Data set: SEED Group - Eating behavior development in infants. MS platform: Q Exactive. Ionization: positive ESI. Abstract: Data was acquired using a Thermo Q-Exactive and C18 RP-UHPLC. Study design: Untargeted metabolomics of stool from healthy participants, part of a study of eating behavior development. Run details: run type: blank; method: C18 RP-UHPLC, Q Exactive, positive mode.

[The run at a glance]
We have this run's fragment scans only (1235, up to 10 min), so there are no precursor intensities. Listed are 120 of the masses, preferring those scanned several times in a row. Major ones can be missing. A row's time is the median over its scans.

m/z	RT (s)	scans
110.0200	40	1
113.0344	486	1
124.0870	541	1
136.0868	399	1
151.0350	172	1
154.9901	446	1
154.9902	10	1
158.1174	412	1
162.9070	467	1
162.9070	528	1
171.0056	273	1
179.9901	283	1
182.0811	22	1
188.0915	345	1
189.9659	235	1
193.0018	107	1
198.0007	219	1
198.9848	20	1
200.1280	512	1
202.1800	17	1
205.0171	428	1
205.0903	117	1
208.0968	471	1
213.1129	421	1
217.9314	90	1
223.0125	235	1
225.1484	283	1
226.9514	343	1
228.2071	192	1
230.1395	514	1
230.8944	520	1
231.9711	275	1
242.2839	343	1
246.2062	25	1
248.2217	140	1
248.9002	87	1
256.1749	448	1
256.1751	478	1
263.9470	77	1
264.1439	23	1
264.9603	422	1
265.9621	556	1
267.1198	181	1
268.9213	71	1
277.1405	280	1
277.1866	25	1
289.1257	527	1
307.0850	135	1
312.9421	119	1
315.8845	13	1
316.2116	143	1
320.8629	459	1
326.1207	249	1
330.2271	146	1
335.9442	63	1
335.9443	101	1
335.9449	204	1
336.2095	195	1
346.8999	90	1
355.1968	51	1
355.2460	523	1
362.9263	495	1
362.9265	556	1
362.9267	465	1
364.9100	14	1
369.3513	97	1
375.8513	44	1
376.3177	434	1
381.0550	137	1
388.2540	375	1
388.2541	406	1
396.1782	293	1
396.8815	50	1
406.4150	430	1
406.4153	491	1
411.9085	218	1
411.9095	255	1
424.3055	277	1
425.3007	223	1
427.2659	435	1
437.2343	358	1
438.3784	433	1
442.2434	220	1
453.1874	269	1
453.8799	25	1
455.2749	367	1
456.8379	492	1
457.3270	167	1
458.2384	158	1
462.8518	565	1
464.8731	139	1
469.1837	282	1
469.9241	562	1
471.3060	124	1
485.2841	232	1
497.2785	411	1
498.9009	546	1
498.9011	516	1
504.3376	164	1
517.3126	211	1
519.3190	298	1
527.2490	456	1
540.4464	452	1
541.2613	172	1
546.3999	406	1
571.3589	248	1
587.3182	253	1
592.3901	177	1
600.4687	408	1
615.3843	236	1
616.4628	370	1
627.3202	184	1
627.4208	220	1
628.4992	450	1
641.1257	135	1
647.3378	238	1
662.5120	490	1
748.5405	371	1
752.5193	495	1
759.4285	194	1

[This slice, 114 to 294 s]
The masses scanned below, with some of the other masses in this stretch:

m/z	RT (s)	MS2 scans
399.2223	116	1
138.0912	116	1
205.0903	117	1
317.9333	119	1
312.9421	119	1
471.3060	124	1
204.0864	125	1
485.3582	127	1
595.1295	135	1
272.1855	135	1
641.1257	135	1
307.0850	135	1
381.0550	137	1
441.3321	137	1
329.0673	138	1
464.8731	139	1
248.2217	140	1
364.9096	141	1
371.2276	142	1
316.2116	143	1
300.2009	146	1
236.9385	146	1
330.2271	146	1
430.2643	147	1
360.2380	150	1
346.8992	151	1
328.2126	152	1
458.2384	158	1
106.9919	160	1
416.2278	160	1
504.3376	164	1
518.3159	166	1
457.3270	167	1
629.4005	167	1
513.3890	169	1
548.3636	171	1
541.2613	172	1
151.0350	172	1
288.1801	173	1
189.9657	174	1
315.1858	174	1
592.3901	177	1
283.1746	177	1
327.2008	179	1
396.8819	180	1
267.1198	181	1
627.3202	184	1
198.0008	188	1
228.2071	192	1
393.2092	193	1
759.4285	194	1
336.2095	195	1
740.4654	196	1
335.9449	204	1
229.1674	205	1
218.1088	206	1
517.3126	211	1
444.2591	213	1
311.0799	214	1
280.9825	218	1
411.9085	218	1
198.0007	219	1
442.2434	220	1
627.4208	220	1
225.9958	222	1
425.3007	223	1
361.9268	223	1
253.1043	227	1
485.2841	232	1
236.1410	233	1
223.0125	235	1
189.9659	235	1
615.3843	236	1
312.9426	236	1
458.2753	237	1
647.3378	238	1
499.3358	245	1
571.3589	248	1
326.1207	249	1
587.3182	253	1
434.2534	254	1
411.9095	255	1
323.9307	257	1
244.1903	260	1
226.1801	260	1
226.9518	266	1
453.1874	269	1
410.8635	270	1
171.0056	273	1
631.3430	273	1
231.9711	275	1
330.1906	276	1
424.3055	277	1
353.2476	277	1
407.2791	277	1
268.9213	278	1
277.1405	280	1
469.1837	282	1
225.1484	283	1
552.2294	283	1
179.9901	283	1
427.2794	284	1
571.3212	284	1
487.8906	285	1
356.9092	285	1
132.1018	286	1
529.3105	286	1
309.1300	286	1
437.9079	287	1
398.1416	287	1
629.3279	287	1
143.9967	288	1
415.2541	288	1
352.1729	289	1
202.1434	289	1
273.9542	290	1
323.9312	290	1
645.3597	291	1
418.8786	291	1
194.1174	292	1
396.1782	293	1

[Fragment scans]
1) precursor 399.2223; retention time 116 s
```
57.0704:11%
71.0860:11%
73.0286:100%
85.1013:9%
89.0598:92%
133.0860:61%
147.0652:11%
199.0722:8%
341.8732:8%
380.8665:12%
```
Likely formula C17H34O10 ([M+H]+, ion C17H35O10+).
Peak assignments: 147.0652 C6H11O4+; 133.0860 C6H13O3+; 89.0598 C4H9O2+; 85.1013 C6H13+; 73.0286 C3H5O2+; 71.0860 C5H11+; 57.0704 C4H9+
Possible structures for C17H34O10 [M+H]+ (probability): O=COCCOCCOCCOCCOCCOCCOCCOCCO (in silico) 17%; O=C(O)CCOCCOCCOCCOCCOCCOCCOCCO 15%; other 68%

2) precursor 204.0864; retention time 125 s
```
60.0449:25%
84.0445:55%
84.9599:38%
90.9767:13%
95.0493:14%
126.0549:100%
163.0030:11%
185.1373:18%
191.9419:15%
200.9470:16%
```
The ion is C8H14NO5+.
Peak assignments: 126.0549 C6H8NO2+; 95.0493 C6H7O+; 84.0445 C4H6NO+; 60.0449 C2H6NO+

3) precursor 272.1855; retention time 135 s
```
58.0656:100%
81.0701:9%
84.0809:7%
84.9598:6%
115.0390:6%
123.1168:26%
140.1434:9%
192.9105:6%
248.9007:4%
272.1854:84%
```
Likely formula C14H25NO4 ([M+H]+, ion C14H26NO4+). Likely class: Fatty Acyls.
Peak assignments: 272.1854 C14H26NO4+ precursor; 140.1434 C9H18N+; 123.1168 C9H15+; 115.0390 C5H7O3+; 84.0809 C5H10N+; 81.0701 C6H9+; 58.0656 C3H8N+
Possible structures for C14H25NO4 [M+H]+ (probability): COC(=O)CCC(=O)OC1CC(C)(C)NC(C)(C)C1 25%; CC1(C)CC(OC(=O)CCCC(=O)O)CC(C)(C)N1 23%; CC(CC(=O)OC1CC(C)(C)NC(C)(C)C1)C(=O)O 4%; other 48%

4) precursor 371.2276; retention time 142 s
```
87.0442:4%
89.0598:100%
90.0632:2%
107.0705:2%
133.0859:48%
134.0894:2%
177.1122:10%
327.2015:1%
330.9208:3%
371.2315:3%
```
Best structure, with high confidence: Octaethylene glycol, OCCOCCOCCOCCOCCOCCOCCOCCO (C16H34O9, [M+H]+). Likely class: Organooxygen compounds.
Peak assignments: 371.2315 C16H35O9+ precursor; 177.1122 C8H17O4+; 133.0859 C6H13O3+; 89.0598 C4H9O2+; 87.0442 C4H7O2+
Possible structures for C16H34O9 [M+H]+ (probability): Octaethylene glycol, OCCOCCOCCOCCOCCOCCOCCOCCO 92%; other 8%

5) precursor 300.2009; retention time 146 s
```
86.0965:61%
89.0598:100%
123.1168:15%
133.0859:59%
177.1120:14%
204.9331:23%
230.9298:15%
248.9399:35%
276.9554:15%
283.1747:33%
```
The ion is C12H30NO7+.
Peak assignments: 283.1747 C12H27O7+; 133.0859 C6H13O3+; 123.1168 C9H15+; 89.0598 C4H9O2+

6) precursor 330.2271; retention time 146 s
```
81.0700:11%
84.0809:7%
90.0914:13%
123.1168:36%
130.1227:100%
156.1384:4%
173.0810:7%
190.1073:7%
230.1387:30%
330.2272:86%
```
Likely formula C17H31NO5 ([M+H]+, ion C17H32NO5+).
Peak assignments: 330.2272 C17H32NO5+ precursor; 230.1387 C11H20NO4+; 190.1073 C8H16NO4+; 173.0810 C8H13O4+; 156.1384 C9H18NO+; 130.1227 C7H16NO+; 123.1168 C9H15+; 90.0914 C4H12NO+; 84.0809 C5H10N+; 81.0700 C6H9+

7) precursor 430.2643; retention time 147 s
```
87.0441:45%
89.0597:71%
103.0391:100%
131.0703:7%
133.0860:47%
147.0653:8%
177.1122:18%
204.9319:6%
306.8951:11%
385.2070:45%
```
Likely formula C18H36O10 ([M+NH4]+, ion C18H40NO10+).
Peak assignments: 385.2070 C16H33O10+; 177.1122 C8H17O4+; 147.0653 C6H11O4+; 133.0860 C6H13O3+; 131.0703 C6H11O3+; 103.0391 C4H7O3+; 89.0597 C4H9O2+; 87.0441 C4H7O2+
Possible structures for C18H36O10 [M+NH4]+ (probability): CCOC(=O)COCCOCCOCCOCCOCCOCCOCCO 35%; COC(=O)CCOCCOCCOCCOCCOCCOCCOCCO 13%; other 52%

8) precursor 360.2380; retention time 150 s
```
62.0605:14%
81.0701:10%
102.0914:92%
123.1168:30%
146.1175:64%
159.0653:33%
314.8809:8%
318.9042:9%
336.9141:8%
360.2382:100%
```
Likely formula C18H33NO6 ([M+H]+, ion C18H34NO6+).
Peak assignments: 360.2382 C18H34NO6+ precursor; 159.0653 C7H11O4+; 146.1175 C7H16NO2+; 123.1168 C9H15+; 102.0914 C5H12NO+; 81.0701 C6H9+; 62.0605 C2H8NO+
Possible structures for C18H33NO6 [M+H]+ (probability): COC(=O)CCC(=O)OC1CC(C)(C)N(OCC(C)(C)O)C(C)(C)C1 4%; CC(C)(O)CON1C(C)(C)CC(OC(=O)CCCC(=O)O)CC1(C)C 3%; CC1(C)CC(O)CC(C)(C)N1CCOCCOC(=O)CCCC(=O)O (in silico) 3%; other 90%

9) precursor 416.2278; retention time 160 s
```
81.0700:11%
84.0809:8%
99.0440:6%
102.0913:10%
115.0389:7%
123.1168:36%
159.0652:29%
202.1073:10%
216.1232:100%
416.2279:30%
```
Likely formula C20H33NO8 ([M+H]+, ion C20H34NO8+).
Peak assignments: 416.2279 C20H34NO8+ precursor; 216.1232 C10H18NO4+; 202.1073 C9H16NO4+; 159.0652 C7H11O4+; 123.1168 C9H15+; 115.0389 C5H7O3+; 102.0913 C5H12NO+; 99.0440 C5H7O2+; 84.0809 C5H10N+; 81.0700 C6H9+

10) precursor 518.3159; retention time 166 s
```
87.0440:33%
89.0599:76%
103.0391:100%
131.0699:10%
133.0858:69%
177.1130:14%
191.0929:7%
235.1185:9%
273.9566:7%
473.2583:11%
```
Likely formula C22H44O12 ([M+NH4]+, ion C22H48NO12+). Likely class: Carboxylic acids and derivatives.
Peak assignments: 473.2583 C20H41O12+; 235.1185 C10H19O6+; 177.1130 C8H17O4+; 133.0858 C6H13O3+; 131.0699 C6H11O3+; 103.0391 C4H7O3+; 89.0599 C4H9O2+; 87.0440 C4H7O2+
Possible structures for C22H44O12 [M+NH4]+ (probability): CCOC(=O)COCCOCCOCCOCCOCCOCCOCCOCCOCCO (in silico) 20%; COC(=O)CCOCCOCCOCCOCCOCCOCCOCCOCCOCCO 3%; other 77%

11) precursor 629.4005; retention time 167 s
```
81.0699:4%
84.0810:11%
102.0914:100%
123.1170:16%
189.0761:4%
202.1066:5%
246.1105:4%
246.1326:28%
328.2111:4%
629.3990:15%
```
Tentative composition C32H57N2O10+.
Peak assignments: 629.3990 C32H57N2O10+ precursor; 202.1066 C9H16NO4+; 123.1170 C9H15+; 102.0914 C5H12NO+; 84.0810 C5H10N+
Possible structures for C32H56N2O10 [M+H]+ (probability): CC1(C)CC(OC(=O)CCC(=O)OCCOC(=O)CCC(=O)OC2CC(C)(C)N(CCO)C(C)(C)C2)CC(C)(C)N1CCO (in silico) 14%; other 86%

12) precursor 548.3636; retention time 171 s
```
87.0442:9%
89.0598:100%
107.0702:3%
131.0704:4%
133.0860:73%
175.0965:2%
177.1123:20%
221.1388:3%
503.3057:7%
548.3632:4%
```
Likely formula C24H50O12 ([M+NH4]+, ion C24H54NO12+). Likely class: Organooxygen compounds.
Peak assignments: 548.3632 C24H54NO12+ precursor; 503.3057 C22H47O12+; 177.1123 C8H17O4+; 133.0860 C6H13O3+; 131.0704 C6H11O3+; 89.0598 C4H9O2+; 87.0442 C4H7O2+
Possible structures for C24H50O12 [M+NH4]+ (probability): CCOCCOCCOCCOCCOCCOCCOCCOCCOCCOCCOCCO (in silico) 13%; other 87%

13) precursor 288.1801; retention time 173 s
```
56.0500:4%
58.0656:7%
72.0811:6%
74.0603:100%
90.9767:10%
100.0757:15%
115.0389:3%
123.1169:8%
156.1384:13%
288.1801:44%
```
Likely formula C14H25NO5 ([M+H]+, ion C14H26NO5+).
Peak assignments: 288.1801 C14H26NO5+ precursor; 156.1384 C9H18NO+; 123.1169 C9H15+; 100.0757 C5H10NO+; 74.0603 C3H8NO+; 72.0811 C4H10N+; 58.0656 C3H8N+; 56.0500 C3H6N+
Possible structures for C14H25NO5 [M+H]+ (probability): COC(=O)CCC(=O)OC1CC(C)(C)N(O)C(C)(C)C1 16%; CC1(C)CC(OC(=O)CCCC(=O)O)CC(C)(C)N1O (in silico) 11%; CC(CC(=O)O)C(=O)OC1CC(C)(C)N(O)C(C)(C)C1 4%; other 69%

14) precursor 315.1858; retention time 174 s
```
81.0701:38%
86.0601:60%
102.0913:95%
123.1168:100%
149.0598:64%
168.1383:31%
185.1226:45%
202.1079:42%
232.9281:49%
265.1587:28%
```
Small ions: 168.1383 C10H18NO+, 123.1168 C9H15+, 102.0913 C5H12NO+, 86.0601 C4H8NO+, 81.0701 C6H9+. Formula: undetermined. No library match.

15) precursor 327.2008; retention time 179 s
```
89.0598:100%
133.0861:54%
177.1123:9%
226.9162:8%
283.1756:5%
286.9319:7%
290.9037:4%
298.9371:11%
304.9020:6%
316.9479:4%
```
Best structure, with high confidence: heptaethylene glycol, OCCOCCOCCOCCOCCOCCOCCO (C14H30O8, [M+H]+). Likely class: Organooxygen compounds.
Peak assignments: 283.1756 C12H27O7+; 177.1123 C8H17O4+; 133.0861 C6H13O3+; 89.0598 C4H9O2+
Possible structures for C14H30O8 [M+H]+ (probability): heptaethylene glycol, OCCOCCOCCOCCOCCOCCOCCO 96%; other 4%

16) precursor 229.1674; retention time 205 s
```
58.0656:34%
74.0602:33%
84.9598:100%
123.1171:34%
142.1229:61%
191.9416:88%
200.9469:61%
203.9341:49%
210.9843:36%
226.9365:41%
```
Small ions: 142.1229 C8H16NO+, 123.1171 C9H15+, 74.0602 C3H8NO+, 58.0656 C3H8N+. Formula: undetermined. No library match.

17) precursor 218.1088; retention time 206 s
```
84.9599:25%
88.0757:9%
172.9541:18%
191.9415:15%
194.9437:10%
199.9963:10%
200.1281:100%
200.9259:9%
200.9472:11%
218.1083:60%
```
Formula: undetermined. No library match.

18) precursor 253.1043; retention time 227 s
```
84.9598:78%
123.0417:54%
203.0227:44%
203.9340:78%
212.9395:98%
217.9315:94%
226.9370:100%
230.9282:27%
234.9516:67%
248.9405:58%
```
Formula: undetermined. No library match.

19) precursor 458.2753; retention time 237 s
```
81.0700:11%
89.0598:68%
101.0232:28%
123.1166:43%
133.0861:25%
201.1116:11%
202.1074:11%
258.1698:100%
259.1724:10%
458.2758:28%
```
Ranked ion formulas (unconfirmed): C23H40NO8+, score 0.58. Under C23H40NO8+: peaks explained: 258.1698 C13H24NO4+, 202.1074 C9H16NO4+, 201.1116 C10H17O4+, 133.0861 C6H13O3+, 123.1166 C9H15+, 101.0232 C4H5O3+, 89.0598 C4H9O2+, 81.0700 C6H9+. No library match.

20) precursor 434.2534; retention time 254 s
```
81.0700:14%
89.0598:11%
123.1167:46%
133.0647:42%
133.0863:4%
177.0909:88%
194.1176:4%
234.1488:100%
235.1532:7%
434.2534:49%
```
Tentative composition C24H36NO6+. Another ion of the same compound would help confirm this.
Peak assignments: 434.2534 C24H36NO6+ precursor; 234.1488 C14H20NO2+; 194.1176 C11H16NO2+; 177.0909 C11H13O2+; 133.0647 C9H9O+; 123.1167 C9H15+; 81.0700 C6H9+

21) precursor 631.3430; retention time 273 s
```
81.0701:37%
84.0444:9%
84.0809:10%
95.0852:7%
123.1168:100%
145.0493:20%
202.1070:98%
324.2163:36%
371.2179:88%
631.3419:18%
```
Small ions: 123.1168 C9H15+, 95.0852 C7H11+, 84.0809 C5H10N+, 84.0444 C4H6NO+, 81.0701 C6H9+. Ranked ion formulas (unconfirmed): C30H51N2O12+, score 0.28. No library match.

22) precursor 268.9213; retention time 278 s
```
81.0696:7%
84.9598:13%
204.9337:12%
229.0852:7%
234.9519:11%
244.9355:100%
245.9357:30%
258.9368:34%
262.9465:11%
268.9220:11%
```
Reads as inorganic or metal-containing ion.

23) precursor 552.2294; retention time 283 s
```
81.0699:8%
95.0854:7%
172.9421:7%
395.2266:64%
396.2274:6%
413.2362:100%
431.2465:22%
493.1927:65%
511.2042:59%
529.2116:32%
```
Small ions: 95.0854 C7H11+, 81.0699 C6H9+. Formula: undetermined. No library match.

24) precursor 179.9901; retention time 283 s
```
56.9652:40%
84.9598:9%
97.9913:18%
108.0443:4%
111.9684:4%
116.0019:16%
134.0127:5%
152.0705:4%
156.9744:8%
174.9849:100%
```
Likely calcium adduct ion: CaC5H6N3S+.

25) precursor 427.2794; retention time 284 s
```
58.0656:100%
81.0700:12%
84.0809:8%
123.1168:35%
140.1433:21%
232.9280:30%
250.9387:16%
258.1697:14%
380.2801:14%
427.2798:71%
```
Likely formula C22H38N2O6 ([M+H]+, ion C22H39N2O6+).
Peak assignments: 427.2798 C22H39N2O6+ precursor; 258.1697 C13H24NO4+; 140.1433 C9H18N+; 123.1168 C9H15+; 84.0809 C5H10N+; 81.0700 C6H9+; 58.0656 C3H8N+

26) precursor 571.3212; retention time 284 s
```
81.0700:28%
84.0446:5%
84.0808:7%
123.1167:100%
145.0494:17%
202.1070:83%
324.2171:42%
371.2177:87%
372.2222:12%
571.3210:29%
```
Small ions: 145.0494 C6H9O4+, 123.1167 C9H15+, 84.0808 C5H10N+, 81.0700 C6H9+. Formula: undetermined. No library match.

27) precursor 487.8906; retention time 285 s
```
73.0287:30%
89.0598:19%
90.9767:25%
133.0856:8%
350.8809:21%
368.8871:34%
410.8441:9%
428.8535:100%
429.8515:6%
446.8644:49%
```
Reads as inorganic or metal-containing ion.

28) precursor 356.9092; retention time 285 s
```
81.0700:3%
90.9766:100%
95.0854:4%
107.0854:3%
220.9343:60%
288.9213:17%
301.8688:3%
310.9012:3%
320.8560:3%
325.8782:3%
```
Reads as inorganic or metal-containing ion. This scan alone may not settle the call.

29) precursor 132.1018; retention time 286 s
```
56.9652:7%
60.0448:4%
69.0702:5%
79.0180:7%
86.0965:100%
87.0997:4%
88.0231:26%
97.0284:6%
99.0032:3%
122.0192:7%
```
[M+H]+ of C6H13NO2; a weak lead is Leucine, CC(C)CC(N)C(=O)O or something close to it. Likely class: Carboxylic acids and derivatives.
Peak assignments: 86.0965 C5H12N+; 69.0702 C5H9+

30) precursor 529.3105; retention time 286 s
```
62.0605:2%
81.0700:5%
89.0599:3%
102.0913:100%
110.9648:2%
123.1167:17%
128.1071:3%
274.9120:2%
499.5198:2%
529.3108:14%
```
Small ions: 123.1167 C9H15+, 102.0913 C5H12NO+, 81.0700 C6H9+. Formula: undetermined. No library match.

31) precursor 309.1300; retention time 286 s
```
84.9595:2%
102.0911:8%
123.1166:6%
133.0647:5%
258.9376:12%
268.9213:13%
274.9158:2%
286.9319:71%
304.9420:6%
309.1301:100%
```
Tentative composition C14H22NaO6+. This scan alone may not settle the call.

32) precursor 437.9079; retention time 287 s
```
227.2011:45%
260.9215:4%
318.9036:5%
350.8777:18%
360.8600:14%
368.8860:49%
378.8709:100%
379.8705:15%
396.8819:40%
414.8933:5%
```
Reads as inorganic or metal-containing ion.

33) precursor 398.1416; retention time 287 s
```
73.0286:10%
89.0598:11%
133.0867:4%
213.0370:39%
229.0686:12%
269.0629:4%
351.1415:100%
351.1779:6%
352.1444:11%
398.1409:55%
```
Ranked ion formulas (unconfirmed): C16H25NNaO9+, score 0.54. The first would be C16H25NO9 as [M+Na]+. Under C16H25NNaO9+: assigned product ions: 269.0629 C10H14NaO7+, 229.0686 C8H14NaO6+, 213.0370 C7H10NaO6+, 89.0598 C4H9O2+, 73.0286 C3H5O2+. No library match.

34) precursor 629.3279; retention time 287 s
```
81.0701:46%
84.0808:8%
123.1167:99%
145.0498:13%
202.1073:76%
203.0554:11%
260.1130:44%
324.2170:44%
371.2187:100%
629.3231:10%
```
Small ions: 145.0498 C6H9O4+, 123.1167 C9H15+, 84.0808 C5H10N+, 81.0701 C6H9+. Ranked ion formulas (unconfirmed): C30H49N2O12+, score 0.31. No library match.

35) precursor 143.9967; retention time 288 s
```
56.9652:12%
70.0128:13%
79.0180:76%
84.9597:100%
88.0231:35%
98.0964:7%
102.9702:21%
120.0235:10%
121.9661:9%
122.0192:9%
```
Small ions: 79.0180 C5H3O+. Formula: undetermined. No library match.

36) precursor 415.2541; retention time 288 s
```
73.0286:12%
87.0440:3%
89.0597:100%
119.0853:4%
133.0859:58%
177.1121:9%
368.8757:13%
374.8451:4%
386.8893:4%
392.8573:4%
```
[M+H]+ of C18H38O10; best candidate, uncertain: Nonaethylene glycol, OCCOCCOCCOCCOCCOCCOCCOCCOCCO. Likely class: Organooxygen compounds.
Peak assignments: 177.1121 C8H17O4+; 133.0859 C6H13O3+; 89.0597 C4H9O2+; 73.0286 C3H5O2+
Possible structures for C18H38O10 [M+H]+ (probability): Nonaethylene glycol, OCCOCCOCCOCCOCCOCCOCCOCCOCCO 60%; other 40%

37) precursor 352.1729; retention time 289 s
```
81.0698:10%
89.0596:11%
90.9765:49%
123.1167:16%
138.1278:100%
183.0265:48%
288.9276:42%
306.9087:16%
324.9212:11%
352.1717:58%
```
Tentative composition C16H27NNaO6+. Another ion of the same compound would help confirm this.
Peak assignments: 352.1717 C16H27NNaO6+ precursor; 183.0265 C6H8NaO5+; 138.1278 C9H16N+; 123.1167 C9H15+; 89.0596 C4H9O2+; 81.0698 C6H9+

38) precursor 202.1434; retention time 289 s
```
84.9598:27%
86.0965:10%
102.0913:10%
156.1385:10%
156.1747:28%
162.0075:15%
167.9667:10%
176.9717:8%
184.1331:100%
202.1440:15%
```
Tentative composition C10H20NO3+.
Peak assignments: 202.1440 C10H20NO3+ precursor; 184.1331 C10H18NO2+; 156.1385 C9H18NO+; 102.0913 C5H12NO+; 86.0965 C5H12N+

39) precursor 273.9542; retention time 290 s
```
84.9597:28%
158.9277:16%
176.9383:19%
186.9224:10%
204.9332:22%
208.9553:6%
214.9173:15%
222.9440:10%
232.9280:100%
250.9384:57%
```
Reads as inorganic or metal-containing ion.

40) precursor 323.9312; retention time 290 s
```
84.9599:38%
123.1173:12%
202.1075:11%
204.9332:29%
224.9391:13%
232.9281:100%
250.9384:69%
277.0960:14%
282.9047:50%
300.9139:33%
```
Reads as inorganic or metal-containing ion.

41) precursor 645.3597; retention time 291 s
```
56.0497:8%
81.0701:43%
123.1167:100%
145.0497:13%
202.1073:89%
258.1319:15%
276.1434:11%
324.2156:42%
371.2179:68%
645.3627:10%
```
Small ions: 145.0497 C6H9O4+, 123.1167 C9H15+, 81.0701 C6H9+, 56.0497 C3H6N+. Formula: undetermined. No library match.

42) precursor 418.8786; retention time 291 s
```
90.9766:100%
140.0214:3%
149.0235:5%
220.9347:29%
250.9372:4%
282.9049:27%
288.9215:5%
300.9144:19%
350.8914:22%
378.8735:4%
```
Reads as inorganic or metal-containing ion.

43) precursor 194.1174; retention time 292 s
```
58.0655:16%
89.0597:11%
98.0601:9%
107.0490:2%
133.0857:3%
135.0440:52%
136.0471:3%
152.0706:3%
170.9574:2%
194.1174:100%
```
The ion is C11H16NO2+.
Peak assignments: 194.1174 C11H16NO2+ precursor; 152.0706 C8H10NO2+; 135.0440 C8H7O2+; 107.0490 C7H7O+; 98.0601 C5H8NO+; 58.0655 C3H8N+
Possible structures for C11H16NO2 [M]+ (probability): C[N+](C)(C)CC(=O)c1ccc(O)cc1 (in silico) 6%; (4-carboxyphenyl)methyl-trimethylazanium, C[N+](C)(C)Cc1ccc(C(=O)O)cc1 4%; other 90%

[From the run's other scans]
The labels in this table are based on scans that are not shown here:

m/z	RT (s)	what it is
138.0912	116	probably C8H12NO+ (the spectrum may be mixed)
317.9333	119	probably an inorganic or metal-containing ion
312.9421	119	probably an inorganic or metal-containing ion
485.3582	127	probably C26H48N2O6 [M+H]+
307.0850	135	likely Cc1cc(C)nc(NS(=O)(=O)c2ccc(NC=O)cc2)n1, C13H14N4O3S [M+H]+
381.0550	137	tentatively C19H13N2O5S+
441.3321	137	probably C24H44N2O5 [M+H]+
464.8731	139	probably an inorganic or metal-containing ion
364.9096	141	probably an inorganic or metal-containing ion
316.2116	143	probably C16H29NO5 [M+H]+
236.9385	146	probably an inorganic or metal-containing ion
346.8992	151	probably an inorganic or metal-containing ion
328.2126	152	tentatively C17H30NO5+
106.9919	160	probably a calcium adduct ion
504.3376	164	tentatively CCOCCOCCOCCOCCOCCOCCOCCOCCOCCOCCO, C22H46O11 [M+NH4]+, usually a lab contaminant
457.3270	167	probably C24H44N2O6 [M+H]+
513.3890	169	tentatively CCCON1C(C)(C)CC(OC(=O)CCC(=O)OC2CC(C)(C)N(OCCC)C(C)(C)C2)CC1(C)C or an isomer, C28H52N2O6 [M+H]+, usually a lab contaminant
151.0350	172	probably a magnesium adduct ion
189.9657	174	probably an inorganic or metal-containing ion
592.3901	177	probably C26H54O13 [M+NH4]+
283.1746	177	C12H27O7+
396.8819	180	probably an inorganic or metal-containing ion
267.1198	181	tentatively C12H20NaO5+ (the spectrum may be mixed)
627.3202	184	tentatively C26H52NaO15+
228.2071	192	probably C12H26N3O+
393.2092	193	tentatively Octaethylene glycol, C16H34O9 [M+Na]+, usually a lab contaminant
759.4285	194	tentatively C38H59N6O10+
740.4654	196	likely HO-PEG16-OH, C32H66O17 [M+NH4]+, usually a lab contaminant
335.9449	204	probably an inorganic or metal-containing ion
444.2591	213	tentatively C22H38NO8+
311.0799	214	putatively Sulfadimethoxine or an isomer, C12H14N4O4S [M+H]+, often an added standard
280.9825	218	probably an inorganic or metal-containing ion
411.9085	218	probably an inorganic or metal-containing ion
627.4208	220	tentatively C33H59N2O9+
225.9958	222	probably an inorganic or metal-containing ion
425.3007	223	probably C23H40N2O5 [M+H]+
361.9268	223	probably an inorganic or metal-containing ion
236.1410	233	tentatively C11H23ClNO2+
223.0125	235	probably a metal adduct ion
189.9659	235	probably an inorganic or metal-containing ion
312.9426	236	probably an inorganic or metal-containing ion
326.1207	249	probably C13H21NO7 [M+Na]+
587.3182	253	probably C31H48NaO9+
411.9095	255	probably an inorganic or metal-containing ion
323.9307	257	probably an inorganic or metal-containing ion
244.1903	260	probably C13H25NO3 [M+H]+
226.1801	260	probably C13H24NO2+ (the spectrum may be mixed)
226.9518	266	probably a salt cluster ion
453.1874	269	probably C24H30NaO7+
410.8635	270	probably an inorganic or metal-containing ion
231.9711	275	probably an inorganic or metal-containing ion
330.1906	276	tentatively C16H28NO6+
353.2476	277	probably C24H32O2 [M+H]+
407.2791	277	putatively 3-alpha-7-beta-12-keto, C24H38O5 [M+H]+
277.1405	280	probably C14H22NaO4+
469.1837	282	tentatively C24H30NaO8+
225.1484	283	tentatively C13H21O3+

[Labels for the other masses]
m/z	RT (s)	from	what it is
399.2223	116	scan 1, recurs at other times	probably C17H34O10 [M+H]+ (perhaps background, or a peak's tail)
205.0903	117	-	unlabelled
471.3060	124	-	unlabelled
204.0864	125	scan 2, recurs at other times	C8H14NO5+ (perhaps background, or a peak's tail)
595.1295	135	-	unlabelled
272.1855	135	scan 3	probably C14H25NO4 [M+H]+
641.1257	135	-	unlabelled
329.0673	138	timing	probably [M+Na]+ of the molecule that gives 307.0850 (likely Cc1cc(C)nc(NS(=O)(=O)c2ccc(NC=O)cc2)n1)
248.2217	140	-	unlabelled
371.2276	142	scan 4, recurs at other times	Octaethylene glycol, C16H34O9 [M+H]+, usually a lab contaminant (perhaps background, or a peak's tail)
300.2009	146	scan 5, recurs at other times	C12H30NO7+ (perhaps background, or a peak's tail)
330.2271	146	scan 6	probably C17H31NO5 [M+H]+
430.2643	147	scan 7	probably C18H36O10 [M+NH4]+
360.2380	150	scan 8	probably C18H33NO6 [M+H]+
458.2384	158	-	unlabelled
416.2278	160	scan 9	probably C20H33NO8 [M+H]+
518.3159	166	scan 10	probably C22H44O12 [M+NH4]+
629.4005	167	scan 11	tentatively C32H57N2O10+
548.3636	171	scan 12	probably C24H50O12 [M+NH4]+
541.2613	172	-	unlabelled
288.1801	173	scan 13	probably C14H25NO5 [M+H]+
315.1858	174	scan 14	unlabelled
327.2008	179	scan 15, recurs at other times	heptaethylene glycol, C14H30O8 [M+H]+, usually a lab contaminant (perhaps background, or a peak's tail)
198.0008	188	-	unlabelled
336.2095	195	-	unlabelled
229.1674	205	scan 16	unlabelled
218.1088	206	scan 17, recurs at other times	unlabelled (perhaps background, or a peak's tail)
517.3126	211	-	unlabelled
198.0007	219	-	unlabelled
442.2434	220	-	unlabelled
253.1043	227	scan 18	unlabelled
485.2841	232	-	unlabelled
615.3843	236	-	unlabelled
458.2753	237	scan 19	unlabelled
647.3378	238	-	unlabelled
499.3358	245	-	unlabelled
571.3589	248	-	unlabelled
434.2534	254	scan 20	tentatively C24H36NO6+
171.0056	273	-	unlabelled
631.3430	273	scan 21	unlabelled
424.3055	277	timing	probably [M+NH4]+ of the molecule that gives 407.2791 (putatively 3-alpha-7-beta-12-keto)
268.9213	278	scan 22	probably an inorganic or metal-containing ion
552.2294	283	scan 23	unlabelled
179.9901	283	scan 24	probably a calcium adduct ion
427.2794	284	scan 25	probably C22H38N2O6 [M+H]+
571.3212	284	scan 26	unlabelled
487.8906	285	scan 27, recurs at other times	probably an inorganic or metal-containing ion (perhaps background, or a peak's tail)
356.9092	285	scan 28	probably an inorganic or metal-containing ion
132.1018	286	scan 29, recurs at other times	tentatively Leucine or an isomer, C6H13NO2 [M+H]+ (perhaps background, or a peak's tail)
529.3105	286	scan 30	unlabelled
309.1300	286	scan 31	tentatively C14H22NaO6+
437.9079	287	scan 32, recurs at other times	probably an inorganic or metal-containing ion (perhaps background, or a peak's tail)
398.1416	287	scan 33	unlabelled
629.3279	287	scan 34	unlabelled
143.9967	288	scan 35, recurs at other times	unlabelled (perhaps background, or a peak's tail)
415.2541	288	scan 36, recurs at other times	tentatively Nonaethylene glycol, C18H38O10 [M+H]+, usually a lab contaminant (perhaps background, or a peak's tail)
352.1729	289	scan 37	tentatively C16H27NNaO6+
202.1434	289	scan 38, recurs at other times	tentatively C10H20NO3+ (perhaps background, or a peak's tail)
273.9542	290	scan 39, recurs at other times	probably an inorganic or metal-containing ion (perhaps background, or a peak's tail)
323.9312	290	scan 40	probably an inorganic or metal-containing ion
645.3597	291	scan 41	unlabelled
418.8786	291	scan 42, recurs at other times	probably an inorganic or metal-containing ion (perhaps background, or a peak's tail)
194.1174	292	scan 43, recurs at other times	C11H16NO2+ (perhaps background, or a peak's tail)
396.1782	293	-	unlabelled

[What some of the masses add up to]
- At 135 s, 2 masses probably come from one molecule, likely Cc1cc(C)nc(NS(=O)(=O)c2ccc(NC=O)cc2)n1 (C13H14N4O3S): 307.0850 [M+H]+ and 329.0673 [M+Na]+.
- At 277 s, 2 masses probably come from one molecule, putatively 3-alpha-7-beta-12-keto (C24H38O5): 407.2791 [M+H]+ and 424.3055 [M+NH4]+.